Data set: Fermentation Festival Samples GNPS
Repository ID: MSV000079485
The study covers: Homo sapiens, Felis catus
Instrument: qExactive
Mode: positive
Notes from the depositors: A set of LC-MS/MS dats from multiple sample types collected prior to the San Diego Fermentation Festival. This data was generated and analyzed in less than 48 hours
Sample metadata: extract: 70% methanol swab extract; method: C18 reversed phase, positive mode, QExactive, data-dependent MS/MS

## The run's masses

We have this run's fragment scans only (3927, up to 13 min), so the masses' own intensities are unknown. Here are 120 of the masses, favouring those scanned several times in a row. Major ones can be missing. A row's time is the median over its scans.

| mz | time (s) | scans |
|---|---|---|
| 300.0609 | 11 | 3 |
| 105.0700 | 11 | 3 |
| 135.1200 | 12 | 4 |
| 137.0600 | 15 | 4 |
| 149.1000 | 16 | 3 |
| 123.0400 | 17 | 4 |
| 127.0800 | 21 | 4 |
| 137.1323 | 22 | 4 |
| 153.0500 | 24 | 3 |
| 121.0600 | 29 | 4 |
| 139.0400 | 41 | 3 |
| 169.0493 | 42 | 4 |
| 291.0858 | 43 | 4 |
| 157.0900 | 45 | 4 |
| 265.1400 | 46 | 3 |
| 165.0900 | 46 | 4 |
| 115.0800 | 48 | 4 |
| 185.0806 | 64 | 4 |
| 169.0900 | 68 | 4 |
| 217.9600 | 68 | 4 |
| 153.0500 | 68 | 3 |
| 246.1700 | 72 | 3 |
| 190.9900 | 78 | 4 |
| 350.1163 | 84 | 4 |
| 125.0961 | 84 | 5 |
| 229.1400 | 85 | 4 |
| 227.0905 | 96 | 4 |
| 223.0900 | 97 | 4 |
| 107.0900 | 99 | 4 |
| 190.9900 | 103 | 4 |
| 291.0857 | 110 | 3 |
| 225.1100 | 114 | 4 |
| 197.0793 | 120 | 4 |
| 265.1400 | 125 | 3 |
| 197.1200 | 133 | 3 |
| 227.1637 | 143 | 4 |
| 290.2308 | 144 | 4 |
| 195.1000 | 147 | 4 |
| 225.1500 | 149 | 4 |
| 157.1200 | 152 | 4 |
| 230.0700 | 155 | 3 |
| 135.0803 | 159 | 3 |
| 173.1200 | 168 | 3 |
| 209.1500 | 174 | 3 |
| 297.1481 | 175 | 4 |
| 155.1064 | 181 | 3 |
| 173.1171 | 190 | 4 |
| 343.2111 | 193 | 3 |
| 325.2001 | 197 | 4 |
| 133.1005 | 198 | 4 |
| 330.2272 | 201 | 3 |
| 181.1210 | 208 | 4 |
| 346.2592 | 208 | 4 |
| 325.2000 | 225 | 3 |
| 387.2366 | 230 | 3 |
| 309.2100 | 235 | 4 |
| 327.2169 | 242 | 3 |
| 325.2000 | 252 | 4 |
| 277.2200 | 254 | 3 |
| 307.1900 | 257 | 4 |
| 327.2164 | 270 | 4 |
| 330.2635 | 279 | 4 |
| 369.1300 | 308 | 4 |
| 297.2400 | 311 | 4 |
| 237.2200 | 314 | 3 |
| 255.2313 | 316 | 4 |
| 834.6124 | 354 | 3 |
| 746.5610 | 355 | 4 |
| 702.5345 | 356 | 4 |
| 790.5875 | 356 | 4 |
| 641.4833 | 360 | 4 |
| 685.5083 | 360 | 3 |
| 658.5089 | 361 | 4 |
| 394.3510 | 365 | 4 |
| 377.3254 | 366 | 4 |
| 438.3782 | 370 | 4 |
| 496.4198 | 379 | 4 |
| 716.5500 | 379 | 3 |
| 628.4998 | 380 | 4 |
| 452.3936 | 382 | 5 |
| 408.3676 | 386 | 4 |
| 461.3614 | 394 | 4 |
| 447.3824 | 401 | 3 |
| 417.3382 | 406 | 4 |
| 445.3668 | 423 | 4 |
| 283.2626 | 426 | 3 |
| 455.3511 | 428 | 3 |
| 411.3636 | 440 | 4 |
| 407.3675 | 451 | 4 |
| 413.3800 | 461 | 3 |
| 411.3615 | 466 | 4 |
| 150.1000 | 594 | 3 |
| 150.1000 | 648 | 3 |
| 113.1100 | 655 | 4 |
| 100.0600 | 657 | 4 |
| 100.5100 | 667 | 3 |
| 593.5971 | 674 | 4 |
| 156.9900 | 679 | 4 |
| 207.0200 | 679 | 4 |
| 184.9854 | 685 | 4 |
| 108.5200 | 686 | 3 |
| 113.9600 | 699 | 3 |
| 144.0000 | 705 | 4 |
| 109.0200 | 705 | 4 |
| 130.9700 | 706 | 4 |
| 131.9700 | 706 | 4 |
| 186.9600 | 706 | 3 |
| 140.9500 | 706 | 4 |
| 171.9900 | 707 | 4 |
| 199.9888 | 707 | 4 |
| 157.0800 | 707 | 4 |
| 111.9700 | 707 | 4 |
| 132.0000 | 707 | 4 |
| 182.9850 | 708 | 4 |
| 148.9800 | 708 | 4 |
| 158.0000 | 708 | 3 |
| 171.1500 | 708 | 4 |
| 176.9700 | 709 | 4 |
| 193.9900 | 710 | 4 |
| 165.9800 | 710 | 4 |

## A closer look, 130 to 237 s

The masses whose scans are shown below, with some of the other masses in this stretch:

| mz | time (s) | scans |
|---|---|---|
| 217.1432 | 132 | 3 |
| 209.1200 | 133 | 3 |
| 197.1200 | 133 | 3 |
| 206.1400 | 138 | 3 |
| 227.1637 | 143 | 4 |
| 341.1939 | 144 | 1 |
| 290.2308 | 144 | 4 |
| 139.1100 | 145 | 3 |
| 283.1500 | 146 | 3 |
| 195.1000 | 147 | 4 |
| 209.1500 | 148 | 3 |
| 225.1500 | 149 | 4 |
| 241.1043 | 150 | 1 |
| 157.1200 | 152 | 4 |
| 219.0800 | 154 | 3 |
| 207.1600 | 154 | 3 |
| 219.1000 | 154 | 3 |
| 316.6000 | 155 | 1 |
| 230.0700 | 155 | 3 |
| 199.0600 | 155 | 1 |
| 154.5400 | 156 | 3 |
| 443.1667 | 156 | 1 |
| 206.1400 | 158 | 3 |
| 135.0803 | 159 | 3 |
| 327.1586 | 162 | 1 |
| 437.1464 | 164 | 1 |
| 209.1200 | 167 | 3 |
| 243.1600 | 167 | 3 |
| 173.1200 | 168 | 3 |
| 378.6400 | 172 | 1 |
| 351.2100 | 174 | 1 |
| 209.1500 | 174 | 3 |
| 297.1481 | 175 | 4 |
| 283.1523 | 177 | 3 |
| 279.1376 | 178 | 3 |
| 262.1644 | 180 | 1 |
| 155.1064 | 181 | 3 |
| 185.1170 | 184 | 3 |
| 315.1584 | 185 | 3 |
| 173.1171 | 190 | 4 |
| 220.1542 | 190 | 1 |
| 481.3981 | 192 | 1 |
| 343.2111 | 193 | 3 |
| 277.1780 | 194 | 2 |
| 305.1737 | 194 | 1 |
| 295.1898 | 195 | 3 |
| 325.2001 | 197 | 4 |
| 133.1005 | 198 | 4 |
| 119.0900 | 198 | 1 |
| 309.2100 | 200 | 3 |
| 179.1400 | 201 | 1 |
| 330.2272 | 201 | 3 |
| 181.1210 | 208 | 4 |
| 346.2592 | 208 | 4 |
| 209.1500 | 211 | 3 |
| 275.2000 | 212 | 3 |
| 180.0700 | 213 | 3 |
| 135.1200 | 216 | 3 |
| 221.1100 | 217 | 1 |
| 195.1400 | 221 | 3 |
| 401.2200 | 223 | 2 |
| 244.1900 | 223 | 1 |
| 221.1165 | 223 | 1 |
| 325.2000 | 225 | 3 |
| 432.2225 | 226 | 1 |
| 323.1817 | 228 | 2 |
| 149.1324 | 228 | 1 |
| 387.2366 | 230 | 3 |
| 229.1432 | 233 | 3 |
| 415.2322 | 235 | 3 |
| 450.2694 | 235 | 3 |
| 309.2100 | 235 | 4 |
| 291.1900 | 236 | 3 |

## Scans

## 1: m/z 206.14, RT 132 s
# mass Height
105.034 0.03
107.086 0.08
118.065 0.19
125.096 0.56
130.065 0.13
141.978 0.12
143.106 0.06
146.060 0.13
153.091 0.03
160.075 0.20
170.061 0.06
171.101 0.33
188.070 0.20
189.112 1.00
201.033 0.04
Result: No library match. Formula: undetermined. Small ions: 143.106 C8H15O2+.

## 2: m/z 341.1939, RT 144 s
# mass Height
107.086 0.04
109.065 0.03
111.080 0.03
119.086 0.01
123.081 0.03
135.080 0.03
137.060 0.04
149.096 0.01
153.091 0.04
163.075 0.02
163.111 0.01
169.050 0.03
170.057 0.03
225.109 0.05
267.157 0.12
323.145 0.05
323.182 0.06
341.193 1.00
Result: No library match. Formula: undetermined. Small ions: 169.050 C8H9O4+, 149.096 C10H13O+, 135.080 C9H11O+, 123.081 C8H11O+, 119.086 C9H11+, 111.080 C7H11O+, 109.065 C7H9O+, 107.086 C8H11+.

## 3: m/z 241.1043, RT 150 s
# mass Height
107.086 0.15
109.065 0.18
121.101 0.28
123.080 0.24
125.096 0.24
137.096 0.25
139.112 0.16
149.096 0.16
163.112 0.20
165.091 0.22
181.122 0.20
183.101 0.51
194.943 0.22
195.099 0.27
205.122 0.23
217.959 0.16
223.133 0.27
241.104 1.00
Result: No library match. Formula: undetermined. Small ions: 139.112 C9H15O+, 125.096 C8H13O+.

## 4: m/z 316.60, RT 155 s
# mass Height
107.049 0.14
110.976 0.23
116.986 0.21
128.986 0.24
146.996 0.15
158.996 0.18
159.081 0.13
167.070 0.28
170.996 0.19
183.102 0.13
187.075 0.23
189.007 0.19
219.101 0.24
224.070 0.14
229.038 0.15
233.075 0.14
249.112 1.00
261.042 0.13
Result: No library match. Formula: undetermined. Small ions: 107.049 C7H7O+.

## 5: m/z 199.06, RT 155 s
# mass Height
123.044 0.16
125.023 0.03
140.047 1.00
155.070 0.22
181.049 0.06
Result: Level 2: Syringic acid | C9H10O5 | [M+H]+ | c1c(C(=O)O)cc(OC)c(O)c1OC.
Peak assignments: 123.044 C7H7O2+ loss of C2H4O3; 125.023 C6H5O3+ loss of C3H6O2; 140.047 C7H8O3+•; 155.070 C8H11O3+ loss of CO2; 181.049 C9H9O4+ loss of H2O

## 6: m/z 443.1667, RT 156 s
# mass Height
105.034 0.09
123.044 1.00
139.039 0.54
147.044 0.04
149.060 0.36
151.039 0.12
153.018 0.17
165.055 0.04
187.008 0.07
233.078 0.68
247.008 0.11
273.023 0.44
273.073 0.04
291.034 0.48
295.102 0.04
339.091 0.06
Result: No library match. Formula: undetermined. Small ions: 139.039 C7H7O3+, 123.044 C7H7O2+.

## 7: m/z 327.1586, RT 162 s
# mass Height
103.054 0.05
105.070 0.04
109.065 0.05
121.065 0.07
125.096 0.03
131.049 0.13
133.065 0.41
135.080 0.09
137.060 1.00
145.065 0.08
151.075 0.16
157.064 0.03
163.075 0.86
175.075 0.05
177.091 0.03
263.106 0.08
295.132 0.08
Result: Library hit: Secoisolariciresinol; C20H26O6; [M+H-2H2O]+; COc1cc(CC(CO)C(CO)Cc2ccc(O)c(OC)c2)ccc1O.
Peak assignments: 103.054 C8H7+; 105.070 C8H9+; 109.065 C7H9O+; 121.065 C8H9O+; 131.049 C9H7O+; 133.065 C9H9O+; 135.080 C9H11O+; 137.060 C8H9O2+ (piece *Cc1ccc(O)c(OC)c1); 145.065 C10H9O+; 151.075 C9H11O2+; 157.064 C11H9O+; 163.075 C10H11O2+; 175.075 C11H11O2+; 177.091 C11H13O2+; 263.106 C18H15O2+; 295.132 C19H19O3+ loss of CH4O

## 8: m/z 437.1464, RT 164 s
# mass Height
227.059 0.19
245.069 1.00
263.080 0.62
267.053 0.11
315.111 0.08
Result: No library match. Formula: undetermined.

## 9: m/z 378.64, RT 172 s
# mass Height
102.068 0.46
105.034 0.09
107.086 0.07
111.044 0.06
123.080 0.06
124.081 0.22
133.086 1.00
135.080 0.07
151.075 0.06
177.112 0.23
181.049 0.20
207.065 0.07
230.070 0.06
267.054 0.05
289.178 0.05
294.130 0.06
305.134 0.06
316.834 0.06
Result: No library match. Formula: undetermined. Small ions: 135.080 C9H11O+, 133.086 C6H13O3+, 123.080 C8H11O+, 111.044 C6H7O2+, 107.086 C8H11+.

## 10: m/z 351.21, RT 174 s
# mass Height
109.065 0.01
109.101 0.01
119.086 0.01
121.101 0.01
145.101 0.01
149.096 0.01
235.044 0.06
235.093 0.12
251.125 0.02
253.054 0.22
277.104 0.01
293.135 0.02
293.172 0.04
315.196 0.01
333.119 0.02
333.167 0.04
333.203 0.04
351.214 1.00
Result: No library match. Formula: undetermined. Small ions: 149.096 C10H13O+, 109.101 C8H13+, 109.065 C7H9O+.

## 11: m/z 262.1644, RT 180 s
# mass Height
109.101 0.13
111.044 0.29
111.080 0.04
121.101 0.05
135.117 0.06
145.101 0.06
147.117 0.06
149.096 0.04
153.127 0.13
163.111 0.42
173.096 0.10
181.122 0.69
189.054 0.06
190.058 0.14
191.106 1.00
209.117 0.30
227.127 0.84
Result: C12H20O5, [M+NH4]+: 4-Oxododecanedioic acid or an isomer (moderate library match). O=C(O)CCCCCCCC(=O)CCC(=O)O Lipid shorthand: FA 12:2;O3.
Peak assignments: 109.101 C8H13+; 111.044 C6H7O2+; 111.080 C7H11O+; 135.117 C10H15+; 145.101 C11H13+; 147.117 C11H15+; 149.096 C10H13O+; 153.127 C10H17O+; 163.111 C11H15O+; 173.096 C12H13O+; 181.122 C11H17O2+; 191.106 C12H15O2+; 209.117 C12H17O3+ loss of 2 H2O + NH3; 227.127 C12H19O4+ loss of H2O + NH3

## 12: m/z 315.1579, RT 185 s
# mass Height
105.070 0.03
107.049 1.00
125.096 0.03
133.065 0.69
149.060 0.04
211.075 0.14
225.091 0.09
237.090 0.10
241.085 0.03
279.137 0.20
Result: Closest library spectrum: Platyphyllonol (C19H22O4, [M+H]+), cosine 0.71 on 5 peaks; too weak to name it. Formula: undetermined. Small ions: 107.049 C7H7O+.

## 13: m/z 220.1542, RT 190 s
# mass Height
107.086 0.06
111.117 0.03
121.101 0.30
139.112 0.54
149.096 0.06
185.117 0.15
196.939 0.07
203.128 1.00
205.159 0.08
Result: [M+NH4]+ of C10H18O4. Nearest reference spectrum Sebacic acid, O=C(O)CCCCCCCCC(=O)O; the fit is partial, so an isomer is as likely. Lipid shorthand: FA 10:1;O2.
Peak assignments: 107.086 C8H11+; 111.117 C8H15+; 139.112 C9H15O+; 149.096 C10H13O+; 185.117 C10H17O3+ loss of H2O + NH3; 203.128 C10H19O4+ loss of NH3

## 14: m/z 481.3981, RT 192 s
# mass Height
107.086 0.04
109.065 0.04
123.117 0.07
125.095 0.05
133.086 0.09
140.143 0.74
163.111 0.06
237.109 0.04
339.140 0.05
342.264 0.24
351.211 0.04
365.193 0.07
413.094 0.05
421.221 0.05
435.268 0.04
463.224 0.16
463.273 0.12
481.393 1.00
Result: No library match. Formula: undetermined. Small ions: 140.143 C9H18N+, 133.086 C6H13O3+, 123.117 C9H15+, 109.065 C7H9O+, 107.086 C8H11+.

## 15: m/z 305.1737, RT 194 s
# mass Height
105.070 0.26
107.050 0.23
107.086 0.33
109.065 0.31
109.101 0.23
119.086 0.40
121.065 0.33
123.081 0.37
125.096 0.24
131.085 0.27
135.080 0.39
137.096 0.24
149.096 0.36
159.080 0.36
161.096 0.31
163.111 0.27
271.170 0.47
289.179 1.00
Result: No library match. Formula: undetermined. Small ions: 163.111 C11H15O+, 149.096 C10H13O+, 137.096 C9H13O+, 135.080 C9H11O+, 131.085 C10H11+, 125.096 C8H13O+, 123.081 C8H11O+, 121.065 C8H9O+, 119.086 C9H11+, 109.101 C8H13+, 109.065 C7H9O+, 107.086 C8H11+, 107.050 C7H7O+, 105.070 C8H9+.

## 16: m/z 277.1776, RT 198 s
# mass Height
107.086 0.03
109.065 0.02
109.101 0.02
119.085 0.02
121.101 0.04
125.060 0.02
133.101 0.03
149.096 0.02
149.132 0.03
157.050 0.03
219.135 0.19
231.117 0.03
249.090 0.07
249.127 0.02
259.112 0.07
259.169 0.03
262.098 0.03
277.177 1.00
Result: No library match. Formula: undetermined. Small ions: 149.132 C11H17+, 125.060 C7H9O2+, 109.101 C8H13+, 109.065 C7H9O+, 107.086 C8H11+.

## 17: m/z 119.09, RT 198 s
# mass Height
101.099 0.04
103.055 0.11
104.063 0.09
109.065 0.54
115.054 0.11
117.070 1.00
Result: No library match. Formula: undetermined.

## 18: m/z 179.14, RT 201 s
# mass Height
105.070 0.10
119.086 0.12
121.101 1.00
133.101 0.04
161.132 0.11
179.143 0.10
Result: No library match. Formula: undetermined. Small ions: 119.086 C9H11+, 105.070 C8H9+.

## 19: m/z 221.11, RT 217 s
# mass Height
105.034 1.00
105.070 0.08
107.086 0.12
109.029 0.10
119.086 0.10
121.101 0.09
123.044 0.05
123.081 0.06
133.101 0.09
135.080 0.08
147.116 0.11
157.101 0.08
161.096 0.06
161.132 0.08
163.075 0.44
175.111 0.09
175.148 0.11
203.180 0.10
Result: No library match. Formula: undetermined. Small ions: 161.132 C12H17+, 157.101 C12H13+, 147.116 C11H15+, 133.101 C10H13+, 119.086 C9H11+, 107.086 C8H11+, 105.070 C8H9+.

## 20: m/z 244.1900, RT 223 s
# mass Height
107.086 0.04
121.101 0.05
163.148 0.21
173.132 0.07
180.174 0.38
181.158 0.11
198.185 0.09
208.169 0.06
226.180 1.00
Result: C13H25NO3, seen as [M+H]+. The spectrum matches N-Undecanoylglycine, CCCCCCCCCCC(=O)NCC(=O)O (MSI level 2). Chain, branch and double-bond positions are not determined.
Peak assignments: 107.086 C8H11+; 163.148 C12H19+; 173.132 C13H17+; 180.174 C12H22N+ loss of CH2O2 + H2O; 181.158 C12H21O+ loss of CH5NO2; 198.185 C12H24NO+ loss of CH2O2; 226.180 C13H24NO2+ loss of H2O

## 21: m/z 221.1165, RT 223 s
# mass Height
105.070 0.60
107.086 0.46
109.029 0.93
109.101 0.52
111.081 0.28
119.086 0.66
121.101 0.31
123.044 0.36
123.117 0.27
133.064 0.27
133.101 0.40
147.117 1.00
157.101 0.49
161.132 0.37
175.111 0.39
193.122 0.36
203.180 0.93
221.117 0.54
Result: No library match. Formula: undetermined. Small ions: 161.132 C12H17+, 157.101 C12H13+, 147.117 C11H15+, 133.101 C10H13+, 123.117 C9H15+, 123.044 C7H7O2+, 119.086 C9H11+, 111.081 C7H11O+, 109.101 C8H13+, 109.029 C6H5O2+, 107.086 C8H11+, 105.070 C8H9+.

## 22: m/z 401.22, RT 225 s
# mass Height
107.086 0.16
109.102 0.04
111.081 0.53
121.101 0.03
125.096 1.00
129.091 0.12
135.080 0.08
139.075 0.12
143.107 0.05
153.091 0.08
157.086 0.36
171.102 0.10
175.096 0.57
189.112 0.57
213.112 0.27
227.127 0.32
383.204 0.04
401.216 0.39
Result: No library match. Formula: undetermined. Small ions: 171.102 C9H15O3+, 157.086 C8H13O3+, 153.091 C9H13O2+, 143.107 C8H15O2+, 135.080 C9H11O+, 129.091 C7H13O2+, 125.096 C8H13O+, 111.081 C7H11O+, 107.086 C8H11+.

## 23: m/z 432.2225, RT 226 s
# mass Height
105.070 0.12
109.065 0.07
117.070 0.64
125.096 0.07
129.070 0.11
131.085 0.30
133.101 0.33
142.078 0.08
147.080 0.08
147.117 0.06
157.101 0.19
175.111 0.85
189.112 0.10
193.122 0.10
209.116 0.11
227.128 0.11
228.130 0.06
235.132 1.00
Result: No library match. Formula: undetermined. Small ions: 157.101 C12H13+, 147.117 C11H15+, 133.101 C10H13+, 131.085 C10H11+, 129.070 C10H9+, 125.096 C8H13O+, 117.070 C9H9+, 109.065 C7H9O+, 105.070 C8H9+.

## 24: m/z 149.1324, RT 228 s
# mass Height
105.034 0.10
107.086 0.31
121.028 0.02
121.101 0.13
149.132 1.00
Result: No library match. Formula: undetermined. Small ions: 107.086 C8H11+.

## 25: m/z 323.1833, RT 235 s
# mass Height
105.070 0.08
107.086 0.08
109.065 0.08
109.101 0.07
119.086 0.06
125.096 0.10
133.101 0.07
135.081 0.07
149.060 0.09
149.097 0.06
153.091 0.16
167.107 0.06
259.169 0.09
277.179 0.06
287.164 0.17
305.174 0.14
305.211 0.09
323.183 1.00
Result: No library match. Formula: undetermined. Small ions: 167.107 C10H15O2+, 133.101 C10H13+, 125.096 C8H13O+, 119.086 C9H11+, 109.101 C8H13+, 109.065 C7H9O+, 107.086 C8H11+, 105.070 C8H9+.

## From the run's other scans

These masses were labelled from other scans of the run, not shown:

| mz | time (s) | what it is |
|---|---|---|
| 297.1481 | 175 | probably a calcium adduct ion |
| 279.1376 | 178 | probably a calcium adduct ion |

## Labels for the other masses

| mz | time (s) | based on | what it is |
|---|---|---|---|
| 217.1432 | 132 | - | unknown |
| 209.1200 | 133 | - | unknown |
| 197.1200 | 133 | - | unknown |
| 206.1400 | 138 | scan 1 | unknown |
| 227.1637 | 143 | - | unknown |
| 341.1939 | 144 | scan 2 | unknown |
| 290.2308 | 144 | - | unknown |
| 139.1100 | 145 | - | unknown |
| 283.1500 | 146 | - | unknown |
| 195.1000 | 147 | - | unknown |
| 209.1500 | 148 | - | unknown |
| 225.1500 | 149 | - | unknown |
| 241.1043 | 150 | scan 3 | unknown |
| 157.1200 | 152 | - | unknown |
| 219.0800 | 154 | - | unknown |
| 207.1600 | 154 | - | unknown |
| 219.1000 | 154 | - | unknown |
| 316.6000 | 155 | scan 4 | unknown |
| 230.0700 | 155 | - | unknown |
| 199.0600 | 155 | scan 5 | putatively Syringic acid, C9H10O5 [M+H]+ |
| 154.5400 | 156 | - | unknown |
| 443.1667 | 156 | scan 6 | unknown |
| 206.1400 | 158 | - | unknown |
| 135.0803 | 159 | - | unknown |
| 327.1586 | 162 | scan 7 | putatively Secoisolariciresinol, C20H26O6 [M+H-2H2O]+ |
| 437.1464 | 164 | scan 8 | unknown |
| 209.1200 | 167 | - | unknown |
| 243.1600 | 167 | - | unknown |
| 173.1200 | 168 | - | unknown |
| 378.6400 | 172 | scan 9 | unknown |
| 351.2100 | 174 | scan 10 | unknown |
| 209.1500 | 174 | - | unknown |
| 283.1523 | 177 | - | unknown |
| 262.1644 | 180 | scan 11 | tentatively 4-Oxododecanedioic acid or an isomer, C12H20O5 [M+NH4]+ |
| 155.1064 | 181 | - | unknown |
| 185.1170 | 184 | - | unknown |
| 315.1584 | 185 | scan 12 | unknown |
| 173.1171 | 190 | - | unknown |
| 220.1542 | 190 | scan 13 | tentatively Sebacic acid or an isomer, C10H18O4 [M+NH4]+ |
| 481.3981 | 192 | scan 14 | unknown |
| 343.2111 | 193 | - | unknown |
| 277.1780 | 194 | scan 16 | unknown |
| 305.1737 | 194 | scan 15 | unknown |
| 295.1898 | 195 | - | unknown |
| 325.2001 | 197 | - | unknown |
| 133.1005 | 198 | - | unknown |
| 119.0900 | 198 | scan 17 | unknown |
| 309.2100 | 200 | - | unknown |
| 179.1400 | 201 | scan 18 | unknown |
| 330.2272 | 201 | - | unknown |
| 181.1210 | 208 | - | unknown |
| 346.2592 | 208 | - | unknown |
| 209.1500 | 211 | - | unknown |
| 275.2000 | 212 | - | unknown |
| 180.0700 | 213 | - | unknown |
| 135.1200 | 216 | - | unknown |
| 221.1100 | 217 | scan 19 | unknown |
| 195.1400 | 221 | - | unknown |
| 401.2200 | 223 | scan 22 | unknown |
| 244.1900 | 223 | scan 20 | putatively N-Undecanoylglycine or an isomer, C13H25NO3 [M+H]+ |
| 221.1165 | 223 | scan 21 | unknown |
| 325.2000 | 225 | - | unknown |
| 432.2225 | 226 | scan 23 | unknown |
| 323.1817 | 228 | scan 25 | unknown |
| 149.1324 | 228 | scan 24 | unknown |
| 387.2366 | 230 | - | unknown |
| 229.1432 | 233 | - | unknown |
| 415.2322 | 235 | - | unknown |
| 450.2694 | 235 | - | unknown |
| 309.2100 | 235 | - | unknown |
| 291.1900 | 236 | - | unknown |